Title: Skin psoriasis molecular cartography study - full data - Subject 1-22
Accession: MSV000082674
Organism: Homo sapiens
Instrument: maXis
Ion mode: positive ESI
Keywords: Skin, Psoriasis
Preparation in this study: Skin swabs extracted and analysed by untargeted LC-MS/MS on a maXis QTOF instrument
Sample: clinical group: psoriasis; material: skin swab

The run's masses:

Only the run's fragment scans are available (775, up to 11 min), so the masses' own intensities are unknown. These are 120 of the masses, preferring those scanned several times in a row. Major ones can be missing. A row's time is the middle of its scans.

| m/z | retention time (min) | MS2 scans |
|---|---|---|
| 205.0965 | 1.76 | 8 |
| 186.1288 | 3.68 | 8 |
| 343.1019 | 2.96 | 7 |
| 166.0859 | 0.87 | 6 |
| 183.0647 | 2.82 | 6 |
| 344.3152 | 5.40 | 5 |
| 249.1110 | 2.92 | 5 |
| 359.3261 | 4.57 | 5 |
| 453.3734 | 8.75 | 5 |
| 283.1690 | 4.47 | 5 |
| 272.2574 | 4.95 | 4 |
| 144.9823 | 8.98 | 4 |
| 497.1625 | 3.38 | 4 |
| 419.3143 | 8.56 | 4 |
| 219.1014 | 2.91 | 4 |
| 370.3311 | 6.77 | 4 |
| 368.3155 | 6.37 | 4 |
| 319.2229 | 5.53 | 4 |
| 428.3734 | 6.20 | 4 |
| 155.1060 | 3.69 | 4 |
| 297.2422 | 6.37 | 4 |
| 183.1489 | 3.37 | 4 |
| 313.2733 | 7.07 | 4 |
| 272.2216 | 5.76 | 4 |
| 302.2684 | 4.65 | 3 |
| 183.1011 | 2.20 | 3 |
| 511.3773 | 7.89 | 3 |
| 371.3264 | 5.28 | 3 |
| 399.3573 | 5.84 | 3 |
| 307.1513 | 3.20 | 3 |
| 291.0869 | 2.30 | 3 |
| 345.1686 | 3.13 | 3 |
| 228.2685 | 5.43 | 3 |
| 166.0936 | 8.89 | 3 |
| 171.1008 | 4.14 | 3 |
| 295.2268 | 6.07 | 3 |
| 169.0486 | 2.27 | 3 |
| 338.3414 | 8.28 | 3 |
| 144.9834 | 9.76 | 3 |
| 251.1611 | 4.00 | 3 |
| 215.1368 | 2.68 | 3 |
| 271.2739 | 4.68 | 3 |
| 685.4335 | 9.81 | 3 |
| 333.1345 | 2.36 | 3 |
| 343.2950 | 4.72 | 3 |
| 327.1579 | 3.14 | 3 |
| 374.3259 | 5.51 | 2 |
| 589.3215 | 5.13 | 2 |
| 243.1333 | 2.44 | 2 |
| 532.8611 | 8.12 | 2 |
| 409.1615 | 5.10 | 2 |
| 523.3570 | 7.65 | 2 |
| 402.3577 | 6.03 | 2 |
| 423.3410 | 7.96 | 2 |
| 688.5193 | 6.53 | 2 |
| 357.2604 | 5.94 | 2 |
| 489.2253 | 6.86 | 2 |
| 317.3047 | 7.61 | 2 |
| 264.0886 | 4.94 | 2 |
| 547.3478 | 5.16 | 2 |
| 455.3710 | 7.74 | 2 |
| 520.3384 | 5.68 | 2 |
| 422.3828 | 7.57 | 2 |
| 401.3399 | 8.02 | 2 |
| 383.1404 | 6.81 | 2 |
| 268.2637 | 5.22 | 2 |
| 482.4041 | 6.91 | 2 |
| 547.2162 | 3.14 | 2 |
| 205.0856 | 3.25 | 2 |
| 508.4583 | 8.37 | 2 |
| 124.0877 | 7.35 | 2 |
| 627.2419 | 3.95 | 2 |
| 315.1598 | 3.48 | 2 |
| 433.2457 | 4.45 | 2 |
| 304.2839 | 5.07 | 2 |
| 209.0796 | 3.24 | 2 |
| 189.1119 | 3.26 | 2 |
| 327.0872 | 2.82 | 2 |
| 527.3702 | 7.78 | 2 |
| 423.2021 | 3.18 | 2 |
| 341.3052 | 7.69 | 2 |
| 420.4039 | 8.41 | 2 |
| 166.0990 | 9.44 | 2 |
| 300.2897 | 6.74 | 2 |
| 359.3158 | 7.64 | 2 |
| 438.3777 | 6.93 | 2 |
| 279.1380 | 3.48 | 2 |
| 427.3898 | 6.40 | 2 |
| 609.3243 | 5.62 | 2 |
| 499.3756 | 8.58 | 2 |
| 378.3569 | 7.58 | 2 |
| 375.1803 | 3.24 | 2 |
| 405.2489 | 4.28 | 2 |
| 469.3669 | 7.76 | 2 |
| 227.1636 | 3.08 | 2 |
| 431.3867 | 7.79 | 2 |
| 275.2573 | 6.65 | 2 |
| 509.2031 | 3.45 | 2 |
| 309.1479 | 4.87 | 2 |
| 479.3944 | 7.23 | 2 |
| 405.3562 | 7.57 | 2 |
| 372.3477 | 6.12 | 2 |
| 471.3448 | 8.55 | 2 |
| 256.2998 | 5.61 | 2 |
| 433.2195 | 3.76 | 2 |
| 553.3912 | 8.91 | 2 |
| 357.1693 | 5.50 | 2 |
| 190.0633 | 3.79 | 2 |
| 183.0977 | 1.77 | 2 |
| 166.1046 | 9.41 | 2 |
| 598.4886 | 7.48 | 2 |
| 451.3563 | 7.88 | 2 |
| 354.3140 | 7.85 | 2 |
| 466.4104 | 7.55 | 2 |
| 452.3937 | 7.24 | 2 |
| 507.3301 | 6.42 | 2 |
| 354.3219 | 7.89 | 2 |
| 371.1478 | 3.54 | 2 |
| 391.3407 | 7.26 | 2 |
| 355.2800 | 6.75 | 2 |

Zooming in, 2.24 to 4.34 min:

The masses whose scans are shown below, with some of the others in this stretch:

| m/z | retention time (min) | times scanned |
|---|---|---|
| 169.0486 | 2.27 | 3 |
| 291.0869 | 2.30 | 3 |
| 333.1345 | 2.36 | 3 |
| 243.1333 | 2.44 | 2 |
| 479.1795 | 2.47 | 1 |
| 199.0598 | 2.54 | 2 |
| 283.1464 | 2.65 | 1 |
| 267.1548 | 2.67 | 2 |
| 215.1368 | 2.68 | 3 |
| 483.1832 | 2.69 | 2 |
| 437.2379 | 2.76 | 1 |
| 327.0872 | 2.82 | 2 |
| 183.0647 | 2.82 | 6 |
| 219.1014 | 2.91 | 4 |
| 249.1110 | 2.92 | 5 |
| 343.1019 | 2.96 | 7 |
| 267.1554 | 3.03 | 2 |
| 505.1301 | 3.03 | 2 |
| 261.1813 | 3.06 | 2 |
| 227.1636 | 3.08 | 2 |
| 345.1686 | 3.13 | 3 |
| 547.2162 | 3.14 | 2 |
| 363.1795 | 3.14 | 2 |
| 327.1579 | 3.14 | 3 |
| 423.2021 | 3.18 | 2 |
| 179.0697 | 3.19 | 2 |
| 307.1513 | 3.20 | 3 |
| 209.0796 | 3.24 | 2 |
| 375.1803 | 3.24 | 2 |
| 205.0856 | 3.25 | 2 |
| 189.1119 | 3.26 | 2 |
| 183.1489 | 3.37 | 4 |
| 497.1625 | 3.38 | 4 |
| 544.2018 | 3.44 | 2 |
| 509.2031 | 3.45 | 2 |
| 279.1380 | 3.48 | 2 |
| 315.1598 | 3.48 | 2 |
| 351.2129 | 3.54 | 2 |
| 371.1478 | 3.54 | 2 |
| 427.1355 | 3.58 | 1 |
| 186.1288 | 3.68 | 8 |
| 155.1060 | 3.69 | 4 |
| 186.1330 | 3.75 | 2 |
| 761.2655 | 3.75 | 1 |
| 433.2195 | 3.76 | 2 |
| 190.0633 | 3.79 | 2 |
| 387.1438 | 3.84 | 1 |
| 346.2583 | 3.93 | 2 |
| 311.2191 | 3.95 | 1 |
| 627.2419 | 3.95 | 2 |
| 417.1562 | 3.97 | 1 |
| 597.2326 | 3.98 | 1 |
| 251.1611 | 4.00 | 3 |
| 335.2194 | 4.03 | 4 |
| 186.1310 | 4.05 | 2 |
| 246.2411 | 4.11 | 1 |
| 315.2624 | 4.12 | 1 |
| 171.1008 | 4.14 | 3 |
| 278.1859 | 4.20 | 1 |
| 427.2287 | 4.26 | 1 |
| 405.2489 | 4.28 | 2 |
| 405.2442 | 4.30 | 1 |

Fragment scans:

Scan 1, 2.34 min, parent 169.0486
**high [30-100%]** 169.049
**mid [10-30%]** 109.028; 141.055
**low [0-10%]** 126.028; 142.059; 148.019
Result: Ion formula C8H9O4+; adduct and structure open. Possibly formed in the source.
Peak assignments: 109.028: C6H5O2+ loss of C2H4O2 | 141.055: C7H9O3+ loss of CO | 169.049: C8H9O4+ precursor

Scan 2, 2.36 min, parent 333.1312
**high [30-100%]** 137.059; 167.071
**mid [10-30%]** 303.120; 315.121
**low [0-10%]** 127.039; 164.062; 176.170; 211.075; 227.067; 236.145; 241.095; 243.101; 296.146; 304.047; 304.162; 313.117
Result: Ion formula C18H21O6+; adduct and structure open.
Peak assignments: 137.059: C8H9O2+ | 167.071: C9H11O3+ | 211.075: C14H11O2+ | 243.101: C15H15O3+ loss of C3H6O3 | 315.121: C18H19O5+ loss of H2O

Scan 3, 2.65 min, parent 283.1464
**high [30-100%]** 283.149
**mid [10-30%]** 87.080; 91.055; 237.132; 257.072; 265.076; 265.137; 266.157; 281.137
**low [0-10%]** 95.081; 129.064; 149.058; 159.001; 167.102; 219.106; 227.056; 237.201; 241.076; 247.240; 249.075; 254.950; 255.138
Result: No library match. No formula scored well. Losses from the precursor: H2O to 265.137. Fragments with one fitting formula: 91.055 C7H7+. Possible markers: 91.055 (benzyl or tropylium).

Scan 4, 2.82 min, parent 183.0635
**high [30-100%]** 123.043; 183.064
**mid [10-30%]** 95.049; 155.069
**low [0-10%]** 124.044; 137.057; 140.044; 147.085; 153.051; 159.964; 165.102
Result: Putatively Syringaldehyde (C9H10O4, [M+H]+): O=Cc1cc(OC)c(O)c(OC)c1.
Peak assignments: 95.049: C6H7O+ loss of C3H4O3 | 123.043: C7H7O2+ loss of C2H4O2 | 183.064: C9H11O4+ precursor

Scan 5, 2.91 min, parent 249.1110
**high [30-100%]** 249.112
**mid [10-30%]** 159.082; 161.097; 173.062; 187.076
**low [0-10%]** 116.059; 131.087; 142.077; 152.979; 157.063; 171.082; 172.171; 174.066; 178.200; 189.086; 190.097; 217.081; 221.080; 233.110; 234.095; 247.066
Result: Ion formula C14H17O4+; adduct and structure open.
Ranked candidates for C14H16O4 [M+H]+: methyl 8-methoxy-2,2-dimethylchromene-6-carboxylate, COC(=O)c1cc2c(c(OC)c1)OC(C)(C)C=C2: 11% | COC(=O)C1(C)CCc2cc(OC)ccc2C1=O: 9% | methyl 7-hydroxy-2,2,5-trimethylchromene-6-carboxylate, COC(=O)c1c(O)cc2c(c1C)C=CC(C)(C)O2: 8% | other: 72%
Peak assignments: 142.077: C11H10+• | 157.063: C11H9O+ loss of C3H8O3 | 159.082: C11H11O+ loss of C3H6O3 | 161.097: C11H13O+ loss of C3H4O3 | 187.076: C12H11O2+ loss of C2H6O2 | 221.080: C12H13O4+ loss of C2H4 | 249.112: C14H17O4+ precursor

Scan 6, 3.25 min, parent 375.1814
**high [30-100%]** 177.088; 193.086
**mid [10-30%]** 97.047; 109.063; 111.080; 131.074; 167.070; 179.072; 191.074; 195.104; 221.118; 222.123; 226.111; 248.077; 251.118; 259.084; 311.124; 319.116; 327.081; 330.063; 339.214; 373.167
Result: Ion formula C21H27O6+; adduct and structure open. A better scan would help confirm this. Some main peaks are unassigned, so the spectrum may be mixed.

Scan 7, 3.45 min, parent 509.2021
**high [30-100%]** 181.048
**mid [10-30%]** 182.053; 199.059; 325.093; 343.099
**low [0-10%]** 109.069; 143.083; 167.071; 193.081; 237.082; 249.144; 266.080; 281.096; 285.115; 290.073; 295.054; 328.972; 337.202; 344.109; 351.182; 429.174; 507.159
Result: Ion C25H33O11+, likely [M+H]+ of C25H32O11; structure open. Class: Tannins.
Peak assignments: 167.071: C9H11O3+ | 181.048: C9H9O4+ | 199.059: C9H11O5+ | 325.093: C15H17O8+ | 337.202: C19H29O5+ | 351.182: C19H27O6+ | 429.174: C20H29O10+ loss of C5H4O

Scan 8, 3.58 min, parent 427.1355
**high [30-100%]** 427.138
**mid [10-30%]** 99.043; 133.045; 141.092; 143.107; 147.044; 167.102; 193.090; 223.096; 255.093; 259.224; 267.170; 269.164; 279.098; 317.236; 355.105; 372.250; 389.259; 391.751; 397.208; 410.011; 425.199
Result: Best ion formula, uncertain: C21H24NaO8+.

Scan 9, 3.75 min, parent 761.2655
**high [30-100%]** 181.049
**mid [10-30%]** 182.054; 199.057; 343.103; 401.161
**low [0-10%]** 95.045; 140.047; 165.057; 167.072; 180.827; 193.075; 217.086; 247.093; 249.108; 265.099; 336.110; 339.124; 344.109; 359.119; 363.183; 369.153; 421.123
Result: Ion C37H45O17+, likely [M+H]+ of C37H44O17; structure open. A better scan would help confirm this.
Ranked candidates for C37H44O17 [M+H]+: COc1cc(C(=O)OCC2OC(Oc3c(OC)cc(C4OCC5C(c6cc(OC)c(O)c(OC)c6)OCC45)cc3OC)C(O)C(O)C2O)cc(OC)c1O (in silico): 19% | other: 81%
Peak assignments: 181.049: C9H9O4+ | 217.086: C13H13O3+ | 265.099: C21H13+ | 339.124: C20H19O5+ | 343.103: C15H19O9+ | 359.119: C12H23O12+ | 363.183: C20H27O6+ | 369.153: C18H25O8+ | 401.161: C22H25O7+

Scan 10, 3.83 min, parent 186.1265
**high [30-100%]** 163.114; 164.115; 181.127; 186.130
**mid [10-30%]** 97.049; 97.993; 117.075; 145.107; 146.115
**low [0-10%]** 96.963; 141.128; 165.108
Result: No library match. No formula scored well. Fragments with one fitting formula: 141.128 C9H17O+.

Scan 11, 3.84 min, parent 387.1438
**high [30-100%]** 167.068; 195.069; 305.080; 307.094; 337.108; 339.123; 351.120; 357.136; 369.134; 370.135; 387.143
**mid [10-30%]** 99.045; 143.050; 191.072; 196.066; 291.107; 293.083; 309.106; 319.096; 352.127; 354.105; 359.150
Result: Ion C21H23O7+, likely [M+H]+ of C21H22O7; structure open.

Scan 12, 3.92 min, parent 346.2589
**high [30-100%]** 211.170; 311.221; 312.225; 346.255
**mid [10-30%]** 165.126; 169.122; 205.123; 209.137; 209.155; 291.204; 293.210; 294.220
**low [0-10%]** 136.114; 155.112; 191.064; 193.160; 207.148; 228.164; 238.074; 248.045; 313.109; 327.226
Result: Best ion formula, uncertain: C18H36NO5+. A better scan would help confirm this.
Peak assignments: 165.126: C11H17O+ | 169.122: C10H17O2+ | 209.137: C9H21O5+ | 211.170: C13H23O2+ | 293.210: C18H29O3+ loss of 2 H2O + NH3 | 294.220: C18H30O3+• | 311.221: C18H31O4+ loss of H2O + NH3 | 346.255: C18H36NO5+ precursor

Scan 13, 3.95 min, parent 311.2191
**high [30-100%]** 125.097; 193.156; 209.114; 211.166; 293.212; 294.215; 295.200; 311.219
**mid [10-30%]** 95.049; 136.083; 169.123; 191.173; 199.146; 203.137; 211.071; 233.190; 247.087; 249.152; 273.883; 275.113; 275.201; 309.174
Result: Best ion formula, uncertain: C18H31O4+. A better scan would help confirm this. Some main peaks are unassigned, so the spectrum may be mixed.

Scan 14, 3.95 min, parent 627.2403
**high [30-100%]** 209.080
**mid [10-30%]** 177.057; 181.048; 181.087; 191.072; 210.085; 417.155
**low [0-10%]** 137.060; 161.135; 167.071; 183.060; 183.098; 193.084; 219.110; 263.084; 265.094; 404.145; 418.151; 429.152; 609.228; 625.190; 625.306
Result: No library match. No formula scored well.

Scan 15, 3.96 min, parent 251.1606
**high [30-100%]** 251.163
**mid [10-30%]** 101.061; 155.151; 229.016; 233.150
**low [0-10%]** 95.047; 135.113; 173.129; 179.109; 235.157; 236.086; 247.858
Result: Best ion formula, uncertain: C13H24NaO3+. A better scan would help confirm this.

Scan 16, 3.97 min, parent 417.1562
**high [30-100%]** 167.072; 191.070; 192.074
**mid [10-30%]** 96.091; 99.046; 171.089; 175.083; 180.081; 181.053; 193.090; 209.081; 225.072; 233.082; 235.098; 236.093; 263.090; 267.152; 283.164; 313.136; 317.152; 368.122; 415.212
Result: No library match. Tentative formulas, best first: C20H22FN4O5+ 0.71. If right, neutral C20H21FN4O5, [M+H]+. Under C20H22FN4O5+: assigned ions: 368.122 C19H18N3O5+, 313.136 C18H18FN2O2+, 225.072 C15H10FO+, 175.083 C5H11N4O3+.

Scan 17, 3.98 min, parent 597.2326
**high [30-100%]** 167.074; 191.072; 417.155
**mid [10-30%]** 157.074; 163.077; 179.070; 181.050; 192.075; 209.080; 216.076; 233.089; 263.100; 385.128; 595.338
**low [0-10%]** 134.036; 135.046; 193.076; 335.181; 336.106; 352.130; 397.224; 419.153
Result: Ion formula C32H37O11+; adduct and structure open.

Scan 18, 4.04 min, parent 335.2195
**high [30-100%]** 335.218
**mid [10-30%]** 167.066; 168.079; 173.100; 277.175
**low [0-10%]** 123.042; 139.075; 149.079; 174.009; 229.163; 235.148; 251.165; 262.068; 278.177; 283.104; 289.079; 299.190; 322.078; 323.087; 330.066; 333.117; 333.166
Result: Best ion formula, uncertain: C18H32NaO4+.

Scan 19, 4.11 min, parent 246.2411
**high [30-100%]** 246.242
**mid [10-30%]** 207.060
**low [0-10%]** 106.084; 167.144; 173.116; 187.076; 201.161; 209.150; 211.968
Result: Ion formula C14H32NO2+; adduct and structure open. A better scan would help confirm this.

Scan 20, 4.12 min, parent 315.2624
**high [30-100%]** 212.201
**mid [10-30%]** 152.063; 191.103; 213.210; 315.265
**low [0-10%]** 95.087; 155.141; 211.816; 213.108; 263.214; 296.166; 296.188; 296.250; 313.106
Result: Best ion formula, uncertain: C17H35N2O3+. A better scan would help confirm this.
Peak assignments: 212.201: C13H26NO+ | 263.214: C16H27N2O+ | 315.265: C17H35N2O3+ precursor

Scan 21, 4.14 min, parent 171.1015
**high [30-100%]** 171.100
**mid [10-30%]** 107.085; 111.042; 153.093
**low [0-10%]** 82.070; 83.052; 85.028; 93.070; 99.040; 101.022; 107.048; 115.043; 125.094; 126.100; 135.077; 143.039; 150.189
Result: Ion C9H15O3+, likely [M+H]+ of C9H14O3; structure open.

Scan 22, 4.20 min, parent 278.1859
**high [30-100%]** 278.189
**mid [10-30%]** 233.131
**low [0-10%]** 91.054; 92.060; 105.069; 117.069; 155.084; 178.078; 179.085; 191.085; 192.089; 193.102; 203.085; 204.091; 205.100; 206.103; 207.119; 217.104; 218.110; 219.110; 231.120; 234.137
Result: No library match. No formula scored well. Fragments with one fitting formula: 105.069 C8H9+, 91.054 C7H7+. Possible markers: 91.054 (benzyl or tropylium).

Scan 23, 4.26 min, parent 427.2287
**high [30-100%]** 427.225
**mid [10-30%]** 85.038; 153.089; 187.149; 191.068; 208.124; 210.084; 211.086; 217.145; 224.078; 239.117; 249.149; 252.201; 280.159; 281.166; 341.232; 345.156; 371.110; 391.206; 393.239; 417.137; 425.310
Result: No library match. No formula scored well. Losses from the precursor: H2S to 393.239, 2 H2O to 391.206.

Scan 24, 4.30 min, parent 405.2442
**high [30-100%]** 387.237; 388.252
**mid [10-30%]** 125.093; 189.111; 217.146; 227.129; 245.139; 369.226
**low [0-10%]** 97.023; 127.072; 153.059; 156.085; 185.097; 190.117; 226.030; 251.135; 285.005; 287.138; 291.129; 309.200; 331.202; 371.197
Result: Ion C21H35F2O5+, likely [M+H]+ of C21H34F2O5; structure open. A better scan would help confirm this.
Ranked candidates for C21H34F2O5 [M+H]+: cobiprostone, CCC(C)CC(F)(F)C1(O)CCC2C(CC(=O)C2CCCCCCC(=O)O)O1: 34% | other: 66%
Peak assignments: 189.111: C9H17O4+ | 227.129: C9H20FO5+ | 245.139: C12H21O5+ | 309.200: C19H27F2O+ | 387.237: C21H33F2O4+ loss of H2O

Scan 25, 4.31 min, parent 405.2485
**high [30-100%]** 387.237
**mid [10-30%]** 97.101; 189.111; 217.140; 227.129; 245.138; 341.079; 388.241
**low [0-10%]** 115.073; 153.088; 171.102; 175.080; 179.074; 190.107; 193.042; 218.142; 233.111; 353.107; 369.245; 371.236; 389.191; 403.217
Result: Best ion formula, uncertain: C20H37O8+.
Peak assignments: 97.101: C7H13+ | 171.102: C9H15O3+ | 189.111: C9H17O4+ | 245.138: C12H21O5+ | 387.237: C20H35O7+ loss of H2O

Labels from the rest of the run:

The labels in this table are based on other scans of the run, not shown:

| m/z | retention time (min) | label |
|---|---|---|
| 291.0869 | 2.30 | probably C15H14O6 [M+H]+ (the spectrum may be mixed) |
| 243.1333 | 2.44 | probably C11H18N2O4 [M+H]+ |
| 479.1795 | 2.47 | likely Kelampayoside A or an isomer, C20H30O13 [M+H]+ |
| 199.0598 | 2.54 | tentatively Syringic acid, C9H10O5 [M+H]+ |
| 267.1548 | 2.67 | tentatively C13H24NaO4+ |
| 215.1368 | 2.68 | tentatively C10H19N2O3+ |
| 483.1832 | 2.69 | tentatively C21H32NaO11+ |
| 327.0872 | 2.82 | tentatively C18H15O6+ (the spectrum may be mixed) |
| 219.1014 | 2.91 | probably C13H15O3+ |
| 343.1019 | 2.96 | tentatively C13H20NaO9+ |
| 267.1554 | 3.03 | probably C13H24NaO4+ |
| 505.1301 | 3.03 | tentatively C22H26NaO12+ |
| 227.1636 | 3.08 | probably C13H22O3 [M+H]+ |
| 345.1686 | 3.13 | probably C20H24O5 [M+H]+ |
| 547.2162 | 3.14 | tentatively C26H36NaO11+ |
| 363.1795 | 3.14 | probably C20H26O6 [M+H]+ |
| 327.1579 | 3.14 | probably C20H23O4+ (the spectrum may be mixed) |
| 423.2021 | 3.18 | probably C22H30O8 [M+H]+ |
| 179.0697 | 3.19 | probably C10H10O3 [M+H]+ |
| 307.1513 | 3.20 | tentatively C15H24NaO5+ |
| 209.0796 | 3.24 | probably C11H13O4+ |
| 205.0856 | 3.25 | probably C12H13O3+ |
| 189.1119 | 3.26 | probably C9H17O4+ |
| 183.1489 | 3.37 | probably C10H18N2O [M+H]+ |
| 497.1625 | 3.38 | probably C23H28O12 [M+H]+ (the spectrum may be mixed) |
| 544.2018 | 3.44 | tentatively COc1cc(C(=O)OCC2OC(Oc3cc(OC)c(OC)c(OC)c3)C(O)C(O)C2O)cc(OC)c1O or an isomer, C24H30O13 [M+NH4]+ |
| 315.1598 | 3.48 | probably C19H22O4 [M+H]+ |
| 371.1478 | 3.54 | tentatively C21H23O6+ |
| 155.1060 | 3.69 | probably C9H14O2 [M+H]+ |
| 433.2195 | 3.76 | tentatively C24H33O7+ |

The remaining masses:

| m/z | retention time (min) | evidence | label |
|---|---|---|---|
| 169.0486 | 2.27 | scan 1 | C8H9O4+ |
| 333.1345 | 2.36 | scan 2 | C18H21O6+ |
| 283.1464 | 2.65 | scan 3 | unassigned |
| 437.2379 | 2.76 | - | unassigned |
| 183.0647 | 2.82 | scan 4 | putatively Syringaldehyde, C9H10O4 [M+H]+ |
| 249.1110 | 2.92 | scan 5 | C14H17O4+ |
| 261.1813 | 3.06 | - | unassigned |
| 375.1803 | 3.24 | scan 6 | probably C21H27O6+ (the spectrum may be mixed) |
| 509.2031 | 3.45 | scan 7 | probably C25H32O11 [M+H]+ |
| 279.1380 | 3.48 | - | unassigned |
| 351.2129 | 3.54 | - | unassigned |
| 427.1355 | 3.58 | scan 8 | tentatively C21H24NaO8+ |
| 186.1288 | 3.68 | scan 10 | unassigned |
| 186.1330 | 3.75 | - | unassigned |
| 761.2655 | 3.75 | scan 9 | probably C37H44O17 [M+H]+ |
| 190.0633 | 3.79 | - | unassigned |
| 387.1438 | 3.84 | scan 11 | probably C21H22O7 [M+H]+ |
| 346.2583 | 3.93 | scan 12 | tentatively C18H36NO5+ |
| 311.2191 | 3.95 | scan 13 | tentatively C18H31O4+ (the spectrum may be mixed) |
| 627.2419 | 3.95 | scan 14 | unassigned |
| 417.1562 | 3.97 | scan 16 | unassigned |
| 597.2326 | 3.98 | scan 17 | probably C32H37O11+ |
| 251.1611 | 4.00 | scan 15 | tentatively C13H24NaO3+ |
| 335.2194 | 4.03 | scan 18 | tentatively C18H32NaO4+ |
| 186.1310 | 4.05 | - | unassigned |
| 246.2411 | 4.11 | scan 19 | probably C14H32NO2+ |
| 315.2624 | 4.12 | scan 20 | tentatively C17H35N2O3+ |
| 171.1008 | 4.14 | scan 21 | probably C9H14O3 [M+H]+ |
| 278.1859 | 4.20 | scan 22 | unassigned |
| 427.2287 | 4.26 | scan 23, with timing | probably [M+Na]+ of the molecule that gives 405.2442 (C21H34F2O5) |
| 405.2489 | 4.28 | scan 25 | tentatively C20H37O8+ |
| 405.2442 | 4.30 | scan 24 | probably C21H34F2O5 [M+H]+ |

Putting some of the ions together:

- At 4.30 min, 2 masses probably come from one molecule, C21H34F2O5: 405.2442 [M+H]+ and 427.2287 [M+Na]+.